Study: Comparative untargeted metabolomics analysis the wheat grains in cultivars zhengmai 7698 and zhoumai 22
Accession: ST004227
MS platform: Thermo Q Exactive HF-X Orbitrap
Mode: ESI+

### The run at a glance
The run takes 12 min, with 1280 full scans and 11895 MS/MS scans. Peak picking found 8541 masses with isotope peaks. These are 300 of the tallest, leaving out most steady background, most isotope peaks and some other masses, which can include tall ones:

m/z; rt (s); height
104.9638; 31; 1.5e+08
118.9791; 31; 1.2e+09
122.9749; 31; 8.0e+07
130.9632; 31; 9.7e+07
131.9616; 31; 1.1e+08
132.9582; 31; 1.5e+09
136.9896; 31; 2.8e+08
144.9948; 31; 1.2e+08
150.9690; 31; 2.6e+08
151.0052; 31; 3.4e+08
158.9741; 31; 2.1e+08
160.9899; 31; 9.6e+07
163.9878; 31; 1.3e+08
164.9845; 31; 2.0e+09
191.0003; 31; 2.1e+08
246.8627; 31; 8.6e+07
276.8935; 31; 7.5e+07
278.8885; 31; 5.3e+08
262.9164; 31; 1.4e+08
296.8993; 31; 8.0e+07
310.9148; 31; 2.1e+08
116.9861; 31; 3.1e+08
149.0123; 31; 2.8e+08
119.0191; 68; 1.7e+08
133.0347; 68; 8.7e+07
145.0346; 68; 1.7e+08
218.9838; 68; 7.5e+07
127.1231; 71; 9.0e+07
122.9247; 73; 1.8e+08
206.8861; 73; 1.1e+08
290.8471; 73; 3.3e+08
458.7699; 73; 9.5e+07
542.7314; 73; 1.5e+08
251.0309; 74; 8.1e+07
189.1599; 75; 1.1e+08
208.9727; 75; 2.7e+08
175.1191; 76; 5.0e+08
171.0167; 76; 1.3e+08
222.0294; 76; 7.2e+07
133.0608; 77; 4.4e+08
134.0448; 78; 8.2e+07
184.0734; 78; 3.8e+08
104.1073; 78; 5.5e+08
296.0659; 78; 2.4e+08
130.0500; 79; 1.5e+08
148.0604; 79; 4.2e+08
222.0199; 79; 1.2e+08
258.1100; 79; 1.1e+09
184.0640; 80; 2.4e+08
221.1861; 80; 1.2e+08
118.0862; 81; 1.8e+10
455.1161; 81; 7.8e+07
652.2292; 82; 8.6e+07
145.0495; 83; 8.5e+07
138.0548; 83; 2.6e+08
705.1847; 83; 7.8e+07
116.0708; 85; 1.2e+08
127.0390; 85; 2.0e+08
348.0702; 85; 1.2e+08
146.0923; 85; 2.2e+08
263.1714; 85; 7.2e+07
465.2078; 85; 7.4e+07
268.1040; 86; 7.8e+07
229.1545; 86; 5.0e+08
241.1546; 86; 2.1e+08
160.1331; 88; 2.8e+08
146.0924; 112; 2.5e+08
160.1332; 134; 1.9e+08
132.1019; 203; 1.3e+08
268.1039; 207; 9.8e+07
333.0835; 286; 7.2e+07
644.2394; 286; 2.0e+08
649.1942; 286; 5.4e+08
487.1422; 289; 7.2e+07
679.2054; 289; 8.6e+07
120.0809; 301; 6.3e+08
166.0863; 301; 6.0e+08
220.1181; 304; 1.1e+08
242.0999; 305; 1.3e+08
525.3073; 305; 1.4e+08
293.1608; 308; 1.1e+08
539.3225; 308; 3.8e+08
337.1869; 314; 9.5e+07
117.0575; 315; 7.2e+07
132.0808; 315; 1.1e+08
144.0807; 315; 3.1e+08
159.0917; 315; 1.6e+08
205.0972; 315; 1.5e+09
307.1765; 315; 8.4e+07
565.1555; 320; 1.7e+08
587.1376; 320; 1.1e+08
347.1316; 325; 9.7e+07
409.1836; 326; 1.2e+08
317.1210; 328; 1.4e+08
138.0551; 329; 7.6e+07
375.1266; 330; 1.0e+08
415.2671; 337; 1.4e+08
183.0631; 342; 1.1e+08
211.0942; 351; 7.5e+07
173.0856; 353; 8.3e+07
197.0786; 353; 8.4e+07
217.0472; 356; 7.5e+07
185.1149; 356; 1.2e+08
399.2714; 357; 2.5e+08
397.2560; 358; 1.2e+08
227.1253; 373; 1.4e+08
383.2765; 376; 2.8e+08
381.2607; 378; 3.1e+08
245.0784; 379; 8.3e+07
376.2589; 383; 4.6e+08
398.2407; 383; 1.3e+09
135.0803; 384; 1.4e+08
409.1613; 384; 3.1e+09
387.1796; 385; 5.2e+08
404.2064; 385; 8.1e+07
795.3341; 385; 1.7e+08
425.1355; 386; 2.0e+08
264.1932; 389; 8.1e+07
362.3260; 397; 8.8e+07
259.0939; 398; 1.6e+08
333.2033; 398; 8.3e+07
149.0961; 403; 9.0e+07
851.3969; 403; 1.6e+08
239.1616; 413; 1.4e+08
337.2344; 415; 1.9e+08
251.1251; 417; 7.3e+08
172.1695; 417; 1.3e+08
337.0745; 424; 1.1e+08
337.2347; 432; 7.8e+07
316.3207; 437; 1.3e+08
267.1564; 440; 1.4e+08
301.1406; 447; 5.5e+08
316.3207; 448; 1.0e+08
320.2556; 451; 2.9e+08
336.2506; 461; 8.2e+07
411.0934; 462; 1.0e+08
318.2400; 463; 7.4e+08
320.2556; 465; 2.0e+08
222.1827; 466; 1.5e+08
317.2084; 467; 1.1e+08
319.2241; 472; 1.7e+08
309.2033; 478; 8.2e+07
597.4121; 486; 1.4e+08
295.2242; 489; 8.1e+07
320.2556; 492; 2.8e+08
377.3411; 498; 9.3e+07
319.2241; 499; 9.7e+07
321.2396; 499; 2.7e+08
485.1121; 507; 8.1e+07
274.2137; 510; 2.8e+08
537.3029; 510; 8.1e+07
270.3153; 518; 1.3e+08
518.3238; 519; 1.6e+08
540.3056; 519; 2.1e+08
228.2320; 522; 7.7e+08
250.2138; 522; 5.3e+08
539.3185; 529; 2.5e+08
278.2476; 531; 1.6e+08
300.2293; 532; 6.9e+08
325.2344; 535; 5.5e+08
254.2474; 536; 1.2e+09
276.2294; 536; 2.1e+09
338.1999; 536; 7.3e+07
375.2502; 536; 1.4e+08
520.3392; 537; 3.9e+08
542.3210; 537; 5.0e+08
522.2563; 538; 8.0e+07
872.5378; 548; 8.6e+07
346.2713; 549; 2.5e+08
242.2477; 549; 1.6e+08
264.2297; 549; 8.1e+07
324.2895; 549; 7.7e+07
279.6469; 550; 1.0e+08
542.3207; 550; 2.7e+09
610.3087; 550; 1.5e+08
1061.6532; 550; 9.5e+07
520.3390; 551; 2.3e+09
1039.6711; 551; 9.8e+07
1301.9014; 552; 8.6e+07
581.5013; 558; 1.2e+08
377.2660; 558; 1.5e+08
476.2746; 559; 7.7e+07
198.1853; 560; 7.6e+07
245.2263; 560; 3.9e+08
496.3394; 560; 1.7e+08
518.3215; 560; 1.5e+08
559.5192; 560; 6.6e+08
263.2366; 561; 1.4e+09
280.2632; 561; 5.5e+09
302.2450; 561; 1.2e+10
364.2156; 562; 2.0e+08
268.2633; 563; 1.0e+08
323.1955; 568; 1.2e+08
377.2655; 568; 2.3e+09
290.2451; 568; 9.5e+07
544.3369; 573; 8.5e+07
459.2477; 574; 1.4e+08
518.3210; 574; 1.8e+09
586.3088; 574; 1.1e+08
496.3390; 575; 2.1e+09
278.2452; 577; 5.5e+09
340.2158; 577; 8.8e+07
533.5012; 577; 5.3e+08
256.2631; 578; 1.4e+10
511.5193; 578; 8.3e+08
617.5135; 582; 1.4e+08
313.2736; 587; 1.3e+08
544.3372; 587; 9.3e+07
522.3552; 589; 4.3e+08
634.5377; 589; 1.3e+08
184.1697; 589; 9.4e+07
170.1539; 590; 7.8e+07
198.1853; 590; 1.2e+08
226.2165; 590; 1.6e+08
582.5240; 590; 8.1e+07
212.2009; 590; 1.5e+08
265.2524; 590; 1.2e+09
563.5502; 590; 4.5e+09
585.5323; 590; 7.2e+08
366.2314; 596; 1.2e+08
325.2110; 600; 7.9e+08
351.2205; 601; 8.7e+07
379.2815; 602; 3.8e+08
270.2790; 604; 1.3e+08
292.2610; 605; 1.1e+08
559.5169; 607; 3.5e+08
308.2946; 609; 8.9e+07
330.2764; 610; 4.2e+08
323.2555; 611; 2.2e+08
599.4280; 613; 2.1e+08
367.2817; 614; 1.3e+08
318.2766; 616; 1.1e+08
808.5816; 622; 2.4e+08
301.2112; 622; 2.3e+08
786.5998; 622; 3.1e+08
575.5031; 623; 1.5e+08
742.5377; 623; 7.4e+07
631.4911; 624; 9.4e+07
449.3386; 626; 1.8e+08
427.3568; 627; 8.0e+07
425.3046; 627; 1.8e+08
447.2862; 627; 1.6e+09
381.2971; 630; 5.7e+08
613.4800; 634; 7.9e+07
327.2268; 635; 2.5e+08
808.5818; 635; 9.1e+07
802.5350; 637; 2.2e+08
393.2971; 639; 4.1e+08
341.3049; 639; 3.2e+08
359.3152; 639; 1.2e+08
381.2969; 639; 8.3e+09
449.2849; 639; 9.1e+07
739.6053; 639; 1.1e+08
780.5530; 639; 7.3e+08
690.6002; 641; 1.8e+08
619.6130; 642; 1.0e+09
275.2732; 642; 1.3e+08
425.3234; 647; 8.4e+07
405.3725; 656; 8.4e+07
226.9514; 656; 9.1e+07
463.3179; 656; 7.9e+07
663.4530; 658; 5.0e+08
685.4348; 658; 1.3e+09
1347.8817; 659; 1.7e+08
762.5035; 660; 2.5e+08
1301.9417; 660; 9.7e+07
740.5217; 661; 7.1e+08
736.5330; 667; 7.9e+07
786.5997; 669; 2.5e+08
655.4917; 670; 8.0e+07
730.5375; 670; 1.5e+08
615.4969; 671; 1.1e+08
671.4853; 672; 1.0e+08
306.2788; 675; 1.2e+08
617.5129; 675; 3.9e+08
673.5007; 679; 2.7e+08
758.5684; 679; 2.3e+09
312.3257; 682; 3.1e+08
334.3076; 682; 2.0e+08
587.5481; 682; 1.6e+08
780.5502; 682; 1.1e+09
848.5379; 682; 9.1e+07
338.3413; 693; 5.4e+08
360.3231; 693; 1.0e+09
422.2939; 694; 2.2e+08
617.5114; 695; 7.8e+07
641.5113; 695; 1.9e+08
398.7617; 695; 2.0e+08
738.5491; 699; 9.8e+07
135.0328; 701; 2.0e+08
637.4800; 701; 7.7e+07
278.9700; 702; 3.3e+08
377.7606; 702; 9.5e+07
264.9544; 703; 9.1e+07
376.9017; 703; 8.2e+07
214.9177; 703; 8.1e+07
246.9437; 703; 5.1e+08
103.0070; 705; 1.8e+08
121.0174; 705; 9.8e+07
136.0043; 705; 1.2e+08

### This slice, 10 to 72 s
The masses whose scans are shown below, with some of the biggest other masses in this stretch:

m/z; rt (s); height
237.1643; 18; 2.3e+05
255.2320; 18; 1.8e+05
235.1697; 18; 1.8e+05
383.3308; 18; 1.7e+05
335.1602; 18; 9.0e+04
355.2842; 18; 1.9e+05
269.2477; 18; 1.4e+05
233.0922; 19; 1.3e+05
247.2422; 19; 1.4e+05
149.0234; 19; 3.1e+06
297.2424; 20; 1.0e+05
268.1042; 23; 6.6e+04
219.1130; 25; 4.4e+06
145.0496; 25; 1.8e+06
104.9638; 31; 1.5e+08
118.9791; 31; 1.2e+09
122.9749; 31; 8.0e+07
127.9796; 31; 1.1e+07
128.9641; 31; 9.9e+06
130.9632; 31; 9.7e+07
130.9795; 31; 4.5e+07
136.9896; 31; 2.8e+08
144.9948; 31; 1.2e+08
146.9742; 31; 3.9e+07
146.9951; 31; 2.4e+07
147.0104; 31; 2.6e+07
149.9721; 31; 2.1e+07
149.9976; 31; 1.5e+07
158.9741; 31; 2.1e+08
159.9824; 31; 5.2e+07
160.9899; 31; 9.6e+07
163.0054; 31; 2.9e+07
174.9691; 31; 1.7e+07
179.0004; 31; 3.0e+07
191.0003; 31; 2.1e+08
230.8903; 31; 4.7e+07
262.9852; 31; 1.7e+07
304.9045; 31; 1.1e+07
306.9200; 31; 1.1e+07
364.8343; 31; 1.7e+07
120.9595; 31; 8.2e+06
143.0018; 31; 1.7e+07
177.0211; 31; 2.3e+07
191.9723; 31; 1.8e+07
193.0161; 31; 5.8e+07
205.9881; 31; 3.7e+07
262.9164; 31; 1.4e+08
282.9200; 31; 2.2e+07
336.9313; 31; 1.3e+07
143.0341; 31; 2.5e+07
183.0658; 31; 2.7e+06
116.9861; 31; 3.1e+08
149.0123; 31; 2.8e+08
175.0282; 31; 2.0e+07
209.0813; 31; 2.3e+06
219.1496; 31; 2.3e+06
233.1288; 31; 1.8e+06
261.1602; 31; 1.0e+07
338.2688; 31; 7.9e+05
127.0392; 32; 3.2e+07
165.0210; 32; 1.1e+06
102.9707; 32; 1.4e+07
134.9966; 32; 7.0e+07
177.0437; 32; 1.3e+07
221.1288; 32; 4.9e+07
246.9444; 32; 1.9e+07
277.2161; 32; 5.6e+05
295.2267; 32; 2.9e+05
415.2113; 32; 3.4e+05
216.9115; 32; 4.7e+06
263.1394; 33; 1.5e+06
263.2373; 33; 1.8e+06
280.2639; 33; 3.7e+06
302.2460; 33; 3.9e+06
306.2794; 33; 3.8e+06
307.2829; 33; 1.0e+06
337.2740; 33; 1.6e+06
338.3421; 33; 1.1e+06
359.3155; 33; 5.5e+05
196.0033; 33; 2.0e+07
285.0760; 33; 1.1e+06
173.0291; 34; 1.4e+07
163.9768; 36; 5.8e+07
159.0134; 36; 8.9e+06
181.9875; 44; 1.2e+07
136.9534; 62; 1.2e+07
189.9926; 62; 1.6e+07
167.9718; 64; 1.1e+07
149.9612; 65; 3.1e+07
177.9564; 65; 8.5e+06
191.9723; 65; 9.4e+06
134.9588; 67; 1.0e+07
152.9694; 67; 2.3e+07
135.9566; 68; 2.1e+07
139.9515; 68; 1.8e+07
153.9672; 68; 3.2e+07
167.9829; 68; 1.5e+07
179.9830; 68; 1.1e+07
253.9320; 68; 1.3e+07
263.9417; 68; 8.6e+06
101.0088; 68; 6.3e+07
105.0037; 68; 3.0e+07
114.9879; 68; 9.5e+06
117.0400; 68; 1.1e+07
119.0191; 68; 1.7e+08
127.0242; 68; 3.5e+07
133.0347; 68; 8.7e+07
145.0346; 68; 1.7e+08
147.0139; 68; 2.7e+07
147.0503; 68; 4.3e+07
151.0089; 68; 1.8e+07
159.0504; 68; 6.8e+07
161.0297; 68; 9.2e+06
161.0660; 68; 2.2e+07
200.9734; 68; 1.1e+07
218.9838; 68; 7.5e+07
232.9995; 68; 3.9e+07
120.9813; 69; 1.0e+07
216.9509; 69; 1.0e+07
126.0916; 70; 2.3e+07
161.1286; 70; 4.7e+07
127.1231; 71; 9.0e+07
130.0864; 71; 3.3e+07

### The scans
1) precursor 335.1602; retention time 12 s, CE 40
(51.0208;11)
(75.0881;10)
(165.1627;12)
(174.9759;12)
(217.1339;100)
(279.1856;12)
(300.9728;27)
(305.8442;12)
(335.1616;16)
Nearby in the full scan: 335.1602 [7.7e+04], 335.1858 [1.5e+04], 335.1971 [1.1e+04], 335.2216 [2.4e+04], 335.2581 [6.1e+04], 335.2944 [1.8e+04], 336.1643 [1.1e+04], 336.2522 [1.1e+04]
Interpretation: Tentative formulas, best first: C17H23N2O5+, score 0.10. The spectrum may be mixed.

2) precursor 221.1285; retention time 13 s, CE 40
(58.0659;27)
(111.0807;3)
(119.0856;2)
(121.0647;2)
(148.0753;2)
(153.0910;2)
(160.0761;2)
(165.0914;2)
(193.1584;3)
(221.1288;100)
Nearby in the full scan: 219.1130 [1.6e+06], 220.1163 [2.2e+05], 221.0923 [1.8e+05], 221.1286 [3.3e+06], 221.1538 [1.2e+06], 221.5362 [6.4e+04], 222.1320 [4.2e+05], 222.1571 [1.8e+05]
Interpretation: Likely formula C12H16N2O2 ([M+H]+, ion C12H17N2O2+).
Chance of each structure for C12H16N2O2 [M+H]+: O=c1cccc2n1CC1CC2CN(CO)C1, p=0.43; C[N+]1([O-])CC2CC(C1)c1cccc(=O)n1C2, p=0.04; other, p=0.53
Assigned peaks: 58.0659 = C3H8N+; 111.0807 = C7H11O+; 119.0856 = C9H11+; 121.0647 = C8H9O+; 148.0753 = C9H10NO+ loss of C3H7NO; 153.0910 = C9H13O2+ loss of C3H4N2; 160.0761 = C10H10NO+ loss of C2H7NO; 165.0914 = C10H13O2+ loss of C2H4N2; 221.1288 = precursor

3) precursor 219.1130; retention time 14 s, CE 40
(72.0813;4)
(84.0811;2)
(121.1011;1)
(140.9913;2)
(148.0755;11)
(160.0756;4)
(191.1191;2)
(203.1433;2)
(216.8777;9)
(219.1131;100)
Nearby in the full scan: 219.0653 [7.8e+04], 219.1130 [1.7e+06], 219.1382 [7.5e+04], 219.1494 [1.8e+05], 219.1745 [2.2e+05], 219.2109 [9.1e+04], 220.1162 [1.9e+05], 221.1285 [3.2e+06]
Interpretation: Tentatively N-Formylcytisine, O=CN1CC2CC(C1)c1cccc(=O)n1C2 (C12H14N2O2, [M+H]+).
Chance of each structure for C12H14N2O2 [M+H]+: N-Formylcytisine, O=CN1CC2CC(C1)c1cccc(=O)n1C2, p=0.53; O=CN1CC2Cc3cccc(=O)n3C(C2)C1, p=0.04; other, p=0.43
Assigned peaks: 72.0813 = C4H10N+; 84.0811 = C5H10N+; 121.1011 = C9H13+ loss of C3H2N2O2; 148.0755 = C9H10NO+ loss of C3H5NO; 160.0756 = C10H10NO+ loss of C2H5NO; 191.1191 = C11H15N2O+ loss of CO; 219.1131 = precursor

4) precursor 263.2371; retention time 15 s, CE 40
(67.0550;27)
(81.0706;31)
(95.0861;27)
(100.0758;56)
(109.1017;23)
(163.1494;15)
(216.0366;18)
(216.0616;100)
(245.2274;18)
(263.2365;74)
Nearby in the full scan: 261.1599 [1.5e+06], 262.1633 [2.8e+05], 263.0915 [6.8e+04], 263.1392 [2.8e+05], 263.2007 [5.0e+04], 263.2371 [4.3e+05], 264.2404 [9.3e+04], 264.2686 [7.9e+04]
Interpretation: Ion formula probably C18H31O+. The spectrum may be mixed.

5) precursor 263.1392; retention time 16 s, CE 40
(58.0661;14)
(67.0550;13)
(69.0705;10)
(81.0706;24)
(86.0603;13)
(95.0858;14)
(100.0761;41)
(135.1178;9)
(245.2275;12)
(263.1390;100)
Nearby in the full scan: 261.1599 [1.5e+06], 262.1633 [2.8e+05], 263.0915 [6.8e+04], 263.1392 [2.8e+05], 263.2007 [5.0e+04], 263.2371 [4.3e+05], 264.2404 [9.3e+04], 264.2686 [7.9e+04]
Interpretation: Likely formula C14H18N2O3 ([M+H]+, ion C14H19N2O3+). This scan alone may not settle the call. The spectrum may be mixed.
Assigned peaks: 58.0661 = C3H8N+; 67.0550 = C5H7+; 69.0705 = C5H9+; 81.0706 = C6H9+; 86.0603 = C4H8NO+; 95.0858 = C7H11+; 100.0761 = C5H10NO+; 135.1178 = C10H15+; 263.1390 = precursor

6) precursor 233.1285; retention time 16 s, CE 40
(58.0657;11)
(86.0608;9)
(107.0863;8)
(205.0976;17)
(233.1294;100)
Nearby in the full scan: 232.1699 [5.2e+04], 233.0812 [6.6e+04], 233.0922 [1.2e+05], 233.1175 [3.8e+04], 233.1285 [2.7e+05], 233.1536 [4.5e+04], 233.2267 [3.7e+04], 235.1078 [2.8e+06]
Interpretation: Ion formula probably C13H17N2O2+. The spectrum may be mixed.
Assigned peaks: 58.0657 = C3H8N+; 86.0608 = C4H8NO+; 107.0863 = C8H11+; 205.0976 = C11H13N2O2+ loss of C2H4; 233.1294 = precursor

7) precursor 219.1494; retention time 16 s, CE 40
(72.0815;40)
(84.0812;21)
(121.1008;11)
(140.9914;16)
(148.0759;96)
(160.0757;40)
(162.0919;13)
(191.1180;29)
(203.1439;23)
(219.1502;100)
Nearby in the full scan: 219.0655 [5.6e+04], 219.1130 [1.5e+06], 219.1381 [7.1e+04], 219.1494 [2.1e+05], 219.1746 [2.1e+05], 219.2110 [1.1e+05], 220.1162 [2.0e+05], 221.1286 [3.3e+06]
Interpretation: Likely formula C13H18N2O ([M+H]+, ion C13H19N2O+).
Chance of each structure for C13H18N2O [M+H]+: CCN1CC2CC(C1)c1cccc(=O)n1C2, p=0.10; other, p=0.90
Assigned peaks: 72.0815 = C4H10N+; 84.0812 = C5H10N+; 121.1008 = C9H13+ loss of C4H6N2O; 148.0759 = C9H10NO+ loss of C4H9N; 160.0757 = C10H10NO+ loss of C3H9N; 162.0919 = C10H12NO+ loss of C3H7N; 191.1180 = C11H15N2O+ loss of C2H4; 219.1502 = precursor

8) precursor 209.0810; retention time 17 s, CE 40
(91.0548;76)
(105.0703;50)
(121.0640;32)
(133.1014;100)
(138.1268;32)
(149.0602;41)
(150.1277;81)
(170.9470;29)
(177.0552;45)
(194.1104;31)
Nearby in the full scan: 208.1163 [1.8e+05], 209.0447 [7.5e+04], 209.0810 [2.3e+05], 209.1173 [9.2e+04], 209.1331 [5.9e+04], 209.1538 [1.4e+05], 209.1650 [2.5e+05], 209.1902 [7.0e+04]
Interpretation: Ion formula C11H13O4+; adduct and structure open.
Chance of each structure for C11H12O4 [M+H]+: Sinapaldehyde, COc1cc(C=CC=O)cc(OC)c1O, p=0.06; Methyl ferulate, COC(=O)C=Cc1ccc(O)c(OC)c1, p=0.05; other, p=0.89
Assigned peaks: 91.0548 = C7H7+; 105.0703 = C8H9+; 149.0602 = C9H9O2+ loss of C2H4O2; 177.0552 = C10H9O3+ loss of CH4O

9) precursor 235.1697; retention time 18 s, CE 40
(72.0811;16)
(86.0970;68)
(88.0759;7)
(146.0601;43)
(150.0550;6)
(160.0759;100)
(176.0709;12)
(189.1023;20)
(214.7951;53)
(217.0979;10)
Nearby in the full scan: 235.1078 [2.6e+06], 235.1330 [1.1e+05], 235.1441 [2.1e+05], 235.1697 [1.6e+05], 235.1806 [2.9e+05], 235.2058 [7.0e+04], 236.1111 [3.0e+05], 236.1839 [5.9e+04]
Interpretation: Small ions: 86.0970 C5H12N+, 72.0811 C4H10N+. Commonly read as 86.0970 (leucine or isoleucine immonium), though other structures fit. The spectrum may be mixed.

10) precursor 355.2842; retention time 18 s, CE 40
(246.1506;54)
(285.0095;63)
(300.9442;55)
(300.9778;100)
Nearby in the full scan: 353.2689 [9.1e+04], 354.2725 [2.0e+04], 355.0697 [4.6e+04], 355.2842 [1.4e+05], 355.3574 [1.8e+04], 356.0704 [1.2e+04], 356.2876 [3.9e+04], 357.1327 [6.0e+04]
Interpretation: Ion formula probably C21H39O4+. Some main peaks are unassigned, so the spectrum may be mixed.

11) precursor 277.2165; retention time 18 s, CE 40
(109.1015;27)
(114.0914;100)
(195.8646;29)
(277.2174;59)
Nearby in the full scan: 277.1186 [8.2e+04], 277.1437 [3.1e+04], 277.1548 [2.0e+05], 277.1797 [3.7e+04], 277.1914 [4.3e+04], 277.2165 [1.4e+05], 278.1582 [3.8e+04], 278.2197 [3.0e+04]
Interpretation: Ion formula probably C18H29O2+. Another ion of the same compound would help confirm this. The spectrum may be mixed.

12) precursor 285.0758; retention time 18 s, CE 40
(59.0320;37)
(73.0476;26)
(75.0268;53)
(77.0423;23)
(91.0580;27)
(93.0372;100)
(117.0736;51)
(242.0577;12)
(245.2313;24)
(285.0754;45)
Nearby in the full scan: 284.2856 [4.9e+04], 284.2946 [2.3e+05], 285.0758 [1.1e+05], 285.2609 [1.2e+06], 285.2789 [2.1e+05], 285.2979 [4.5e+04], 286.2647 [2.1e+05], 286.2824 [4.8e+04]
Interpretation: No confident match or formula. The spectrum may be mixed.

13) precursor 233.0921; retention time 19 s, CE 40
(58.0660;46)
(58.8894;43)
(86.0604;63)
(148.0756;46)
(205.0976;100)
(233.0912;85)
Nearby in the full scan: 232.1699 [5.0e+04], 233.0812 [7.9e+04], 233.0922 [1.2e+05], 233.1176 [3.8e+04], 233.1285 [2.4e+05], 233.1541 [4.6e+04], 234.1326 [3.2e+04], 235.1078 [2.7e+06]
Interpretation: Ion formula probably C12H13N2O3+. The spectrum may be mixed.
Chance of each structure for C12H12N2O3 [M+H]+: CC(C)(NC=O)C(=O)c1nc2ccccc2o1, p=0.40; other, p=0.60
Assigned peaks: 58.0660 = C3H8N+; 86.0604 = C4H8NO+; 148.0756 = C9H10NO+ loss of C3H3NO2; 205.0976 = C11H13N2O2+ loss of CO; 233.0912 = precursor

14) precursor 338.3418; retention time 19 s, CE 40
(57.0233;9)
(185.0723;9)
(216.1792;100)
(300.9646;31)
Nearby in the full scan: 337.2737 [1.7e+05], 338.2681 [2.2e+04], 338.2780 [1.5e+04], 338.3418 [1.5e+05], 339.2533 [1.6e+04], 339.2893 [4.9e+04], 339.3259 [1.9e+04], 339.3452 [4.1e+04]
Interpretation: Ion formula probably C22H44NO+. Some main peaks are unassigned, so the spectrum may be mixed.

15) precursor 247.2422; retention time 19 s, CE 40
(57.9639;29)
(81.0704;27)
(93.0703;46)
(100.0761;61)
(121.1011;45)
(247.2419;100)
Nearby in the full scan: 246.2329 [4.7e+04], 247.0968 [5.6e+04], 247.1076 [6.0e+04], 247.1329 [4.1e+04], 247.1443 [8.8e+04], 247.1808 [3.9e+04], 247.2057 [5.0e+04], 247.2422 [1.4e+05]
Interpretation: Ion formula probably C18H31+. The spectrum may be mixed.
Assigned peaks: 81.0704 = C6H9+; 93.0703 = C7H9+; 121.1011 = C9H13+; 247.2419 = precursor

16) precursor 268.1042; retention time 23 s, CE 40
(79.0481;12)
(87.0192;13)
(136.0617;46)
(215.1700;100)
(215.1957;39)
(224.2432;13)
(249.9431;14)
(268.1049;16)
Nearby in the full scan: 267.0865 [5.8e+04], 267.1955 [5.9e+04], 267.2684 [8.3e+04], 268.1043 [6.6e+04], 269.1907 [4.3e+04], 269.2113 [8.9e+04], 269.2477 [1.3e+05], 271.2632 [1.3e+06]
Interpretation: Ion formula C10H14N5O4+; adduct and structure open. This scan alone may not settle the call. Some main peaks are unassigned, so the spectrum may be mixed.

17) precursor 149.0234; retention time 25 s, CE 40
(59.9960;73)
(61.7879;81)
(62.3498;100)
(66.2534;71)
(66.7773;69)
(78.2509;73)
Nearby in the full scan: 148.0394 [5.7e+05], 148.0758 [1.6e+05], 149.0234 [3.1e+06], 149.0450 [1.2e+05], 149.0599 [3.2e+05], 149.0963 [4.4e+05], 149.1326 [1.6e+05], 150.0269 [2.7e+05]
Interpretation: Ion formula C8H5O3+; adduct and structure open. May be an in-source fragment. Some main peaks are unassigned, so the spectrum may be mixed.

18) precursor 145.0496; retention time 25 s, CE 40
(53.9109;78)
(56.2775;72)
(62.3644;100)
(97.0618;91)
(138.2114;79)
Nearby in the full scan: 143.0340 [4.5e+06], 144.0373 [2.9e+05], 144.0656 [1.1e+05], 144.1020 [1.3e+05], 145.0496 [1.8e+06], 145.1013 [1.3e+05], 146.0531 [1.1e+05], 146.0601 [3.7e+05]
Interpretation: Ion formula probably C6H9O4+. This scan alone may not settle the call. Some main peaks are unassigned, so the spectrum may be mixed.

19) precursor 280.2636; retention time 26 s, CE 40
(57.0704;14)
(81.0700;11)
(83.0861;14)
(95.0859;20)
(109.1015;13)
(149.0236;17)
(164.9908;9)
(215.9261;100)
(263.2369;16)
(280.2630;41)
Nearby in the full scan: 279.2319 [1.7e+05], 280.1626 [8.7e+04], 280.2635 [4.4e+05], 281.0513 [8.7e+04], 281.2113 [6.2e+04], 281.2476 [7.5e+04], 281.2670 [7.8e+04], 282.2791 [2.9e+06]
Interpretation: Ion formula C18H34NO+; adduct and structure open. This scan alone may not settle the call.

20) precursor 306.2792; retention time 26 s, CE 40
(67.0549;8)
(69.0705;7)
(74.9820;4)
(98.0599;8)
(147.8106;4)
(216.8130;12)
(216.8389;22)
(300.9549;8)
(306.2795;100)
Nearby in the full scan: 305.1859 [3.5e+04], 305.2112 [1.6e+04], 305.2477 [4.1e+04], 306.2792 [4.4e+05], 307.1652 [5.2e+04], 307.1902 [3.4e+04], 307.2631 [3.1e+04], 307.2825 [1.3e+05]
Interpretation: Ion formula C20H36NO+; adduct and structure open. This scan alone may not settle the call.

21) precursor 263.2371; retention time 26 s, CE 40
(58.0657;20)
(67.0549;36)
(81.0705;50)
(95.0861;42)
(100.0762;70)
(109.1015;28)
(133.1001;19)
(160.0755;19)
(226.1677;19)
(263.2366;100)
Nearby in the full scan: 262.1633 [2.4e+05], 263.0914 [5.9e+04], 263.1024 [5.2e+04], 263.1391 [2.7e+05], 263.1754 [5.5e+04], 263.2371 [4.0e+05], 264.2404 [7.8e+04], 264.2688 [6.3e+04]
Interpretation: Ion formula C18H31O+; adduct and structure open. The spectrum may be mixed.
Assigned peaks: 67.0549 = C5H7+; 81.0705 = C6H9+; 95.0861 = C7H11+; 109.1015 = C8H13+; 263.2366 = precursor

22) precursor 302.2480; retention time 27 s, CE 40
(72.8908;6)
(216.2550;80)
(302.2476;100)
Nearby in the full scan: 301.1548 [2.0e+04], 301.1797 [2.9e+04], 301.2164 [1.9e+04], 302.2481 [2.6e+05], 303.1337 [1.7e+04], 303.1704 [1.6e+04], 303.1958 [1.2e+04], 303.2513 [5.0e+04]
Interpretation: Ion formula C20H32NO+; adduct and structure open. This scan alone may not settle the call.

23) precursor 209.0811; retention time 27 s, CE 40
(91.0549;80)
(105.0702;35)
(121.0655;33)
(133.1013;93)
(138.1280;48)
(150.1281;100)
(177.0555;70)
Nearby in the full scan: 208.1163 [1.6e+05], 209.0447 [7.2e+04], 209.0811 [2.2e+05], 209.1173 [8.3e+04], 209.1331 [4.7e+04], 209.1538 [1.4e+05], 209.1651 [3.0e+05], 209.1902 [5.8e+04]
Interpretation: Ion formula C11H13O4+; adduct and structure open. The spectrum may be mixed.
Chance of each structure for C11H12O4 [M+H]+: Sinapaldehyde, COc1cc(C=CC=O)cc(OC)c1O, p=0.06; Methyl ferulate, COC(=O)C=Cc1ccc(O)c(OC)c1, p=0.05; other, p=0.89
Assigned peaks: 91.0549 = C7H7+; 105.0702 = C8H9+; 121.0655 = C8H9O+ loss of C3H4O3; 177.0555 = C10H9O3+ loss of CH4O

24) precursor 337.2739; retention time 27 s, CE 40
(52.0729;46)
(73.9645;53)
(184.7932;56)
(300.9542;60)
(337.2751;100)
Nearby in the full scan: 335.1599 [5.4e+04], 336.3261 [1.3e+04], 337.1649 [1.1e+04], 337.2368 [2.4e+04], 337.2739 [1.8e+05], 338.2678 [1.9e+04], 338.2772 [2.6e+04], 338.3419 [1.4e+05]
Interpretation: Ion formula probably C21H37O3+. Some main peaks are unassigned, so the spectrum may be mixed.

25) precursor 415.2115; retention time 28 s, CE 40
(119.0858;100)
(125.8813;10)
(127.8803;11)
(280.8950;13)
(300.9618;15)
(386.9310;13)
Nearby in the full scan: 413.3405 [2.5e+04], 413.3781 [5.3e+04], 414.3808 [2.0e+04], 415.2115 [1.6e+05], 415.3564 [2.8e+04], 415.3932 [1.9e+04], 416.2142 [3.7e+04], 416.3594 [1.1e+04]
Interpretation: Ion formula probably C24H31O6+.
Chance of each structure for C24H30O6 [M+H]+: Dimethyldibenzylidene sorbitol, Cc1ccc(C2OC3COC(c4ccc(C)c(C)c4)OC3C(C(O)CO)O2)cc1C, p=0.28; CCc1ccc(C2OC3COC(c4ccc(CC)cc4)OC3C(C(O)CO)O2)cc1, p=0.04; other, p=0.68
Assigned peaks: 119.0858 = C9H11+

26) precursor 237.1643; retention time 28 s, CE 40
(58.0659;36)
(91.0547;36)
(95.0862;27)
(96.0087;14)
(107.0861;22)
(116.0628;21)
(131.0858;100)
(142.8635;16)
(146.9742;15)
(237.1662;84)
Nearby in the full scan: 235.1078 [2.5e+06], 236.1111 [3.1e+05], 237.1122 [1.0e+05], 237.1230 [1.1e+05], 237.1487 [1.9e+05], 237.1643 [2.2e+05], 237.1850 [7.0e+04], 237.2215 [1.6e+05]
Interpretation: Small ions: 131.0858 C10H11+, 107.0861 C8H11+, 91.0547 C7H7+, 58.0659 C3H8N+. Commonly read as 91.0547 (benzyl or tropylium), though other structures fit. The spectrum may be mixed.

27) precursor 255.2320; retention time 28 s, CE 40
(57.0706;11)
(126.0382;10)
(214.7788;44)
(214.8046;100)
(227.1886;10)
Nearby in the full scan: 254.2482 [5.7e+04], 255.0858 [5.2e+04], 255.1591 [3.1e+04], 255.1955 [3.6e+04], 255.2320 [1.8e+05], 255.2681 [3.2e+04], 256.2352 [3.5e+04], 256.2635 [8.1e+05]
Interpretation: Ion formula probably C16H31O2+. Some main peaks are unassigned, so the spectrum may be mixed. The spectrum may be mixed.

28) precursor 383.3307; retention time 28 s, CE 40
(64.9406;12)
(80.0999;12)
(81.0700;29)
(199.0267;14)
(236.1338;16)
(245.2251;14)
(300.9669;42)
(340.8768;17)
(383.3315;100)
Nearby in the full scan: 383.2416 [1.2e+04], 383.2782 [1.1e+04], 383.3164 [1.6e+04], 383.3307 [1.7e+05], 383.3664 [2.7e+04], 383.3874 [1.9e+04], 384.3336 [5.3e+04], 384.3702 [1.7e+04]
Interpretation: Ion formula probably C27H43O+. This scan alone may not settle the call.

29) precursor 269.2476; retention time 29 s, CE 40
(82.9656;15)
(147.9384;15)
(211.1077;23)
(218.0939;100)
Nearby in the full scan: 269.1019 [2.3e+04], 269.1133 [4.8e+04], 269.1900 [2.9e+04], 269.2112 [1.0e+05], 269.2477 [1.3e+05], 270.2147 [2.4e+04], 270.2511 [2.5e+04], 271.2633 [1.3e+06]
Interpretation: Ion formula probably C17H33O2+. Some main peaks are unassigned, so the spectrum may be mixed. The spectrum may be mixed.

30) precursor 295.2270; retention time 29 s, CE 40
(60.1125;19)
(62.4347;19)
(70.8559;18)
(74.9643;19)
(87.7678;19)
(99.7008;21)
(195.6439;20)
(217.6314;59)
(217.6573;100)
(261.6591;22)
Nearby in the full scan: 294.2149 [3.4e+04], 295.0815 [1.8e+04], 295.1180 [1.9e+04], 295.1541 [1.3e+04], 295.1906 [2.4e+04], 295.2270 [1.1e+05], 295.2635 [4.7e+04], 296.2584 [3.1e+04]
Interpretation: Ion formula C18H31O3+; adduct and structure open. This scan alone may not settle the call. Some main peaks are unassigned, so the spectrum may be mixed. The spectrum may be mixed.

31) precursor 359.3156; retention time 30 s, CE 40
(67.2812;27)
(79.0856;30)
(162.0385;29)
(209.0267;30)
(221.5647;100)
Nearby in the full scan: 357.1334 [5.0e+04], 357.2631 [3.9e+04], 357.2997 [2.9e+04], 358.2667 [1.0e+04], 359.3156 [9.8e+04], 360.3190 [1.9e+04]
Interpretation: Ion formula probably C21H43O4+. Another ion of the same compound would help confirm this. Some main peaks are unassigned, so the spectrum may be mixed.

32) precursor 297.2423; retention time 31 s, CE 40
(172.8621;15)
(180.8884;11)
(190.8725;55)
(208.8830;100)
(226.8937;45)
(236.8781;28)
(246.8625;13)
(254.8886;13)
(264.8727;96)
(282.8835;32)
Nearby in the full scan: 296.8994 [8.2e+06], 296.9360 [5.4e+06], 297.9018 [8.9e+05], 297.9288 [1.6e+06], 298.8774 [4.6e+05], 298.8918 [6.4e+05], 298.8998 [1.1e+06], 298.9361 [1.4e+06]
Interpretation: Ion formula probably C18H33O3+. Another ion of the same compound would help confirm this. Some main peaks are unassigned, so the spectrum may be mixed.

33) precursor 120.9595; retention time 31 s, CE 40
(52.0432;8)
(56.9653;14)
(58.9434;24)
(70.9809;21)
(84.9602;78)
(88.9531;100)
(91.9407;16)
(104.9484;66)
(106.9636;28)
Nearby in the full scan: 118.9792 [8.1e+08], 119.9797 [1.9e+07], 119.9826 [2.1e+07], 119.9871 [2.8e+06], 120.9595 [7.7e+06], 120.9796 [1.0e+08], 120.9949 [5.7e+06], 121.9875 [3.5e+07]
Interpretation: Reads as inorganic or metal-containing ion. The spectrum may be mixed.

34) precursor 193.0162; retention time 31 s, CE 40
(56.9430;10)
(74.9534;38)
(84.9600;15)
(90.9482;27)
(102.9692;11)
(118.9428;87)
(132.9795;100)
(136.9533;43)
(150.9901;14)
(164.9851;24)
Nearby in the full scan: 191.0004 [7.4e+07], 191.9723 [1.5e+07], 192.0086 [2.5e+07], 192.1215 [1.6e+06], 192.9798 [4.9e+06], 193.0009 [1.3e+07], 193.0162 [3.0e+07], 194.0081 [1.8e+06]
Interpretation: Reads as inorganic or metal-containing ion.

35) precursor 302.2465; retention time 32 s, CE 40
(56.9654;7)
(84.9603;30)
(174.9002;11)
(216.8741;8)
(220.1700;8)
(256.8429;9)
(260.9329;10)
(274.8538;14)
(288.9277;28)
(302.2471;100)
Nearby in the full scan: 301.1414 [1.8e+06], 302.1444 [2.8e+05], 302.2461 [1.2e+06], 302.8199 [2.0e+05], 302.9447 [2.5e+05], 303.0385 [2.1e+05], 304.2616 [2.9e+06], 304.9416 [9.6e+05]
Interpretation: Ion formula probably C20H32NO+. This scan alone may not settle the call.

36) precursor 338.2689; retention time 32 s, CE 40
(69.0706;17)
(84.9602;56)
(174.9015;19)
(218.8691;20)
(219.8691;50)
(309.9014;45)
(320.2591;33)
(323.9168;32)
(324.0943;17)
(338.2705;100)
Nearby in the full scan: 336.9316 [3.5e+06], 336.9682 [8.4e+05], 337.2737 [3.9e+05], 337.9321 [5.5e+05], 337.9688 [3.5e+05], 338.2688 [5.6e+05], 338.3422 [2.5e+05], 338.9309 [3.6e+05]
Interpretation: Ion formula probably C20H36NO3+. Some main peaks are unassigned, so the spectrum may be mixed. The spectrum may be mixed.

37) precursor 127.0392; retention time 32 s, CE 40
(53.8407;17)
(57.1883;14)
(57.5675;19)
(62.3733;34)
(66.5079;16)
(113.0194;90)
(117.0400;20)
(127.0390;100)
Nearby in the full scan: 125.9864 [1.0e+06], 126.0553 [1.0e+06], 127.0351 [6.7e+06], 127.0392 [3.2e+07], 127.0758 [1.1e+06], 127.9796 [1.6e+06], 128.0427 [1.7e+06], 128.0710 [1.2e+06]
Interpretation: Ion formula probably C6H7O3+. Another ion of the same compound would help confirm this. Some main peaks are unassigned, so the spectrum may be mixed.

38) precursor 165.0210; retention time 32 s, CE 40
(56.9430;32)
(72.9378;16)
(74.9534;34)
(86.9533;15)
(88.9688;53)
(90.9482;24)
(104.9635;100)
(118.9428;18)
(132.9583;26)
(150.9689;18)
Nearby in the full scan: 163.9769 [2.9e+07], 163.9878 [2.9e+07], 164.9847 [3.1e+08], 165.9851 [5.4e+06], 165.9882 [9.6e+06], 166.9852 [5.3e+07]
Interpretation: Reads as inorganic or metal-containing ion. The spectrum may be mixed.

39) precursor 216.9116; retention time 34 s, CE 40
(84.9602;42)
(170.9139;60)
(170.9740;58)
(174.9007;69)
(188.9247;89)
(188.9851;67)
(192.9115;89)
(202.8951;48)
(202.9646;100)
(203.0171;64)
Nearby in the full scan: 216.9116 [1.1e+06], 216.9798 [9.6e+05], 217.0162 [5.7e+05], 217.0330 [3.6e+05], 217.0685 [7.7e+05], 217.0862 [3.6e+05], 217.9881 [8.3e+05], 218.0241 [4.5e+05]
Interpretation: Reads as inorganic or metal-containing ion. The spectrum may be mixed.

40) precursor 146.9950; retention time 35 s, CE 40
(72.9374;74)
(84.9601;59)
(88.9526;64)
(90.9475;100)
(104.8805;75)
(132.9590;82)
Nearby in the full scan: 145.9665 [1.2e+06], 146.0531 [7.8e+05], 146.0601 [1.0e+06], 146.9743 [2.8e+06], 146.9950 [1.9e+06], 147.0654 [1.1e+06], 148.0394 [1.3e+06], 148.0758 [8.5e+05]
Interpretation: Reads as inorganic or metal-containing ion. The spectrum may be mixed.

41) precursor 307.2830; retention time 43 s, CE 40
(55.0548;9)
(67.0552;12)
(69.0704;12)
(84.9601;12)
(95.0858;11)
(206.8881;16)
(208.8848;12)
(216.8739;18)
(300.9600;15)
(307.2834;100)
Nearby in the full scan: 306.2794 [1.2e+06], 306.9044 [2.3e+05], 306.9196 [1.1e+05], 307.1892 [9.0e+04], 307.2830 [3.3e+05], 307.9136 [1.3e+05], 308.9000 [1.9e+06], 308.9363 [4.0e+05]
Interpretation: Ion formula probably C20H36NO+. What was isolated is the M+1 isotope of that ion. The spectrum may be mixed.

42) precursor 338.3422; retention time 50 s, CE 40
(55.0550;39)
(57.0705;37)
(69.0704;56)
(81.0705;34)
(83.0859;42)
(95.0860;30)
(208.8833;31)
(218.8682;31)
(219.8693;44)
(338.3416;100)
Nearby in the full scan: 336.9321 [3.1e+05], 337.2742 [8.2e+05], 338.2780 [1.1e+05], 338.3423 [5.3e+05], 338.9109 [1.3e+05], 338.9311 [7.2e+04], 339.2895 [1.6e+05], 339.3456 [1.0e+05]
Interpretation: Ion formula C22H44NO+; adduct and structure open.
Assigned peaks: 55.0550 = C4H7+; 57.0705 = C4H9+; 69.0704 = C5H9+; 81.0705 = C6H9+; 83.0859 = C6H11+; 95.0860 = C7H11+; 338.3416 = precursor

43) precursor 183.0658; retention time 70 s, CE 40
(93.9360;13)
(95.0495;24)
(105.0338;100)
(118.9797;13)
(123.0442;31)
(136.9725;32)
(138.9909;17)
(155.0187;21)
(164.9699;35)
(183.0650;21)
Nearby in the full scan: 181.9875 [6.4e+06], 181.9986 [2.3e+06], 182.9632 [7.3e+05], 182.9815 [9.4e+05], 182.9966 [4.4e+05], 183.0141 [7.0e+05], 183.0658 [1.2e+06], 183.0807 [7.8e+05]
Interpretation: Ion formula probably C9H11O4+. The spectrum may be mixed.
Assigned peaks: 95.0495 = C6H7O+ loss of C3H4O3; 105.0338 = C7H5O+ loss of C2H6O3; 123.0442 = C7H7O2+ loss of C2H4O2; 183.0650 = precursor

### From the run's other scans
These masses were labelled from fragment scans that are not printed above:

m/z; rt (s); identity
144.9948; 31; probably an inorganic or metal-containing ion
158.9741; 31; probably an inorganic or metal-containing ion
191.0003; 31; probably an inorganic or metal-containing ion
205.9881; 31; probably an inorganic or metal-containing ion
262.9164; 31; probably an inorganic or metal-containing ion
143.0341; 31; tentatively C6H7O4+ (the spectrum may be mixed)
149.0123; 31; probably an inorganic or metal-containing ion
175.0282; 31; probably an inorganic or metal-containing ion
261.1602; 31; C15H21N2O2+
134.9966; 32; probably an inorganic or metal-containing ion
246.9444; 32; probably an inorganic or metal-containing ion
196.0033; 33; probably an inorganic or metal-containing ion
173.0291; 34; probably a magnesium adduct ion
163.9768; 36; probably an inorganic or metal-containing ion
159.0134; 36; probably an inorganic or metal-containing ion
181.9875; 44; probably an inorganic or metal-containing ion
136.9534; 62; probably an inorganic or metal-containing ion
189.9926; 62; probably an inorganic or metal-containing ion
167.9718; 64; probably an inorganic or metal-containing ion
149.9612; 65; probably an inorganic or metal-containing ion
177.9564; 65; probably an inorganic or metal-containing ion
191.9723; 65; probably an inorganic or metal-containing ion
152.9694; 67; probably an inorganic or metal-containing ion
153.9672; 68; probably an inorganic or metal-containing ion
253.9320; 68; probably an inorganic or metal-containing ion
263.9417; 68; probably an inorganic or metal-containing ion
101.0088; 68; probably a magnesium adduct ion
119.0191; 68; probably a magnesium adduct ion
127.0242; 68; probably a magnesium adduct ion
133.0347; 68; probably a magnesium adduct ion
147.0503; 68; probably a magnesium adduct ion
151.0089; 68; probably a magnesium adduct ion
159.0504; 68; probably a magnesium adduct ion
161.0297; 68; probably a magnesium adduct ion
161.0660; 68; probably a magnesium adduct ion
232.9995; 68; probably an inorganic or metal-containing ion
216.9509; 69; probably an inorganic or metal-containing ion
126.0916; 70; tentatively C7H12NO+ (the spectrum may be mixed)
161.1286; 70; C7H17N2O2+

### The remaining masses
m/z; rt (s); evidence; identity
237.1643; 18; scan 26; unlabelled
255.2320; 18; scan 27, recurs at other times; tentatively C16H31O2+ (the spectrum may be mixed) (perhaps background, or a peak's tail)
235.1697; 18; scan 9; unlabelled
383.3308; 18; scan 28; tentatively C27H43O+
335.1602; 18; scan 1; unlabelled
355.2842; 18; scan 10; tentatively C21H39O4+ (the spectrum may be mixed)
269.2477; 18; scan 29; tentatively C17H33O2+ (the spectrum may be mixed)
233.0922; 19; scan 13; tentatively C12H13N2O3+ (the spectrum may be mixed)
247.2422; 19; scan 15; tentatively C18H31+ (the spectrum may be mixed)
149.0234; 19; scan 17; probably C8H5O3+ (the spectrum may be mixed)
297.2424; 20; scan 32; tentatively C18H33O3+ (the spectrum may be mixed)
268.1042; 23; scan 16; probably C10H14N5O4+ (the spectrum may be mixed)
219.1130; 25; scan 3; tentatively N-Formylcytisine, C12H14N2O2 [M+H]+
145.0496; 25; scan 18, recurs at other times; tentatively C6H9O4+ (the spectrum may be mixed) (perhaps background, or a peak's tail)
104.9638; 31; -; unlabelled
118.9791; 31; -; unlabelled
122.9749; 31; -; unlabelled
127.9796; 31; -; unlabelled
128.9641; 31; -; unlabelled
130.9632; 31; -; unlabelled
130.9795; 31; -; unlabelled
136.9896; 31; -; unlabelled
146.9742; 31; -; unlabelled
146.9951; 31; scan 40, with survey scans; probably an isotope peak of 144.9948
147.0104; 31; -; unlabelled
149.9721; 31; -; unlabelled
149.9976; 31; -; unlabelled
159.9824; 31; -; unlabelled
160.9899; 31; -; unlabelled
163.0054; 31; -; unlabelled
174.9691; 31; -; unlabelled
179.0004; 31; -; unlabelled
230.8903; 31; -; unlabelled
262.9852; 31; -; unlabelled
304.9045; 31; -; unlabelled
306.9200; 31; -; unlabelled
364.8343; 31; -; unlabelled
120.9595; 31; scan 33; probably an inorganic or metal-containing ion
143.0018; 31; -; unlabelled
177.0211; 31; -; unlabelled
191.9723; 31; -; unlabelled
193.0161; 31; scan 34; probably an inorganic or metal-containing ion
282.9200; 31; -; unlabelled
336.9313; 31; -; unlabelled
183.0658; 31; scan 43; tentatively C9H11O4+ (the spectrum may be mixed)
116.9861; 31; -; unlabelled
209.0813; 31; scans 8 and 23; C11H13O4+
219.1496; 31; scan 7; probably C13H18N2O [M+H]+
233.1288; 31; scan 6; tentatively C13H17N2O2+ (the spectrum may be mixed)
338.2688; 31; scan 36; tentatively C20H36NO3+ (the spectrum may be mixed)
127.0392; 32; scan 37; tentatively C6H7O3+ (the spectrum may be mixed)
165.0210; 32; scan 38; probably an inorganic or metal-containing ion
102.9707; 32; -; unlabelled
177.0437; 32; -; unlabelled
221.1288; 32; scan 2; probably C12H16N2O2 [M+H]+
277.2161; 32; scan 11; tentatively C18H29O2+ (the spectrum may be mixed)
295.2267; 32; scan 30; probably C18H31O3+ (the spectrum may be mixed)
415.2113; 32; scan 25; tentatively C24H31O6+
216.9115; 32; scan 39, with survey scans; probably an isotope peak of 214.9179
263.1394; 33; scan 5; probably C14H18N2O3 [M+H]+ (the spectrum may be mixed)
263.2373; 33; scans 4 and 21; tentatively C18H31O+ (the spectrum may be mixed)
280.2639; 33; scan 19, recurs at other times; probably C18H34NO+ (perhaps background, or a peak's tail)
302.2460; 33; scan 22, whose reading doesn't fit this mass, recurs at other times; unlabelled (perhaps background, or a peak's tail)
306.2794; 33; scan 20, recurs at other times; probably C20H36NO+ (perhaps background, or a peak's tail)
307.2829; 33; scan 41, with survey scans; probably an isotope peak of 306.2794
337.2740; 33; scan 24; tentatively C21H37O3+ (the spectrum may be mixed)
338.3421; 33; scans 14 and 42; tentatively C22H44NO+ (the spectrum may be mixed)
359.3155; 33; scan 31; tentatively C21H43O4+ (the spectrum may be mixed)
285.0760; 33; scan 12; unlabelled
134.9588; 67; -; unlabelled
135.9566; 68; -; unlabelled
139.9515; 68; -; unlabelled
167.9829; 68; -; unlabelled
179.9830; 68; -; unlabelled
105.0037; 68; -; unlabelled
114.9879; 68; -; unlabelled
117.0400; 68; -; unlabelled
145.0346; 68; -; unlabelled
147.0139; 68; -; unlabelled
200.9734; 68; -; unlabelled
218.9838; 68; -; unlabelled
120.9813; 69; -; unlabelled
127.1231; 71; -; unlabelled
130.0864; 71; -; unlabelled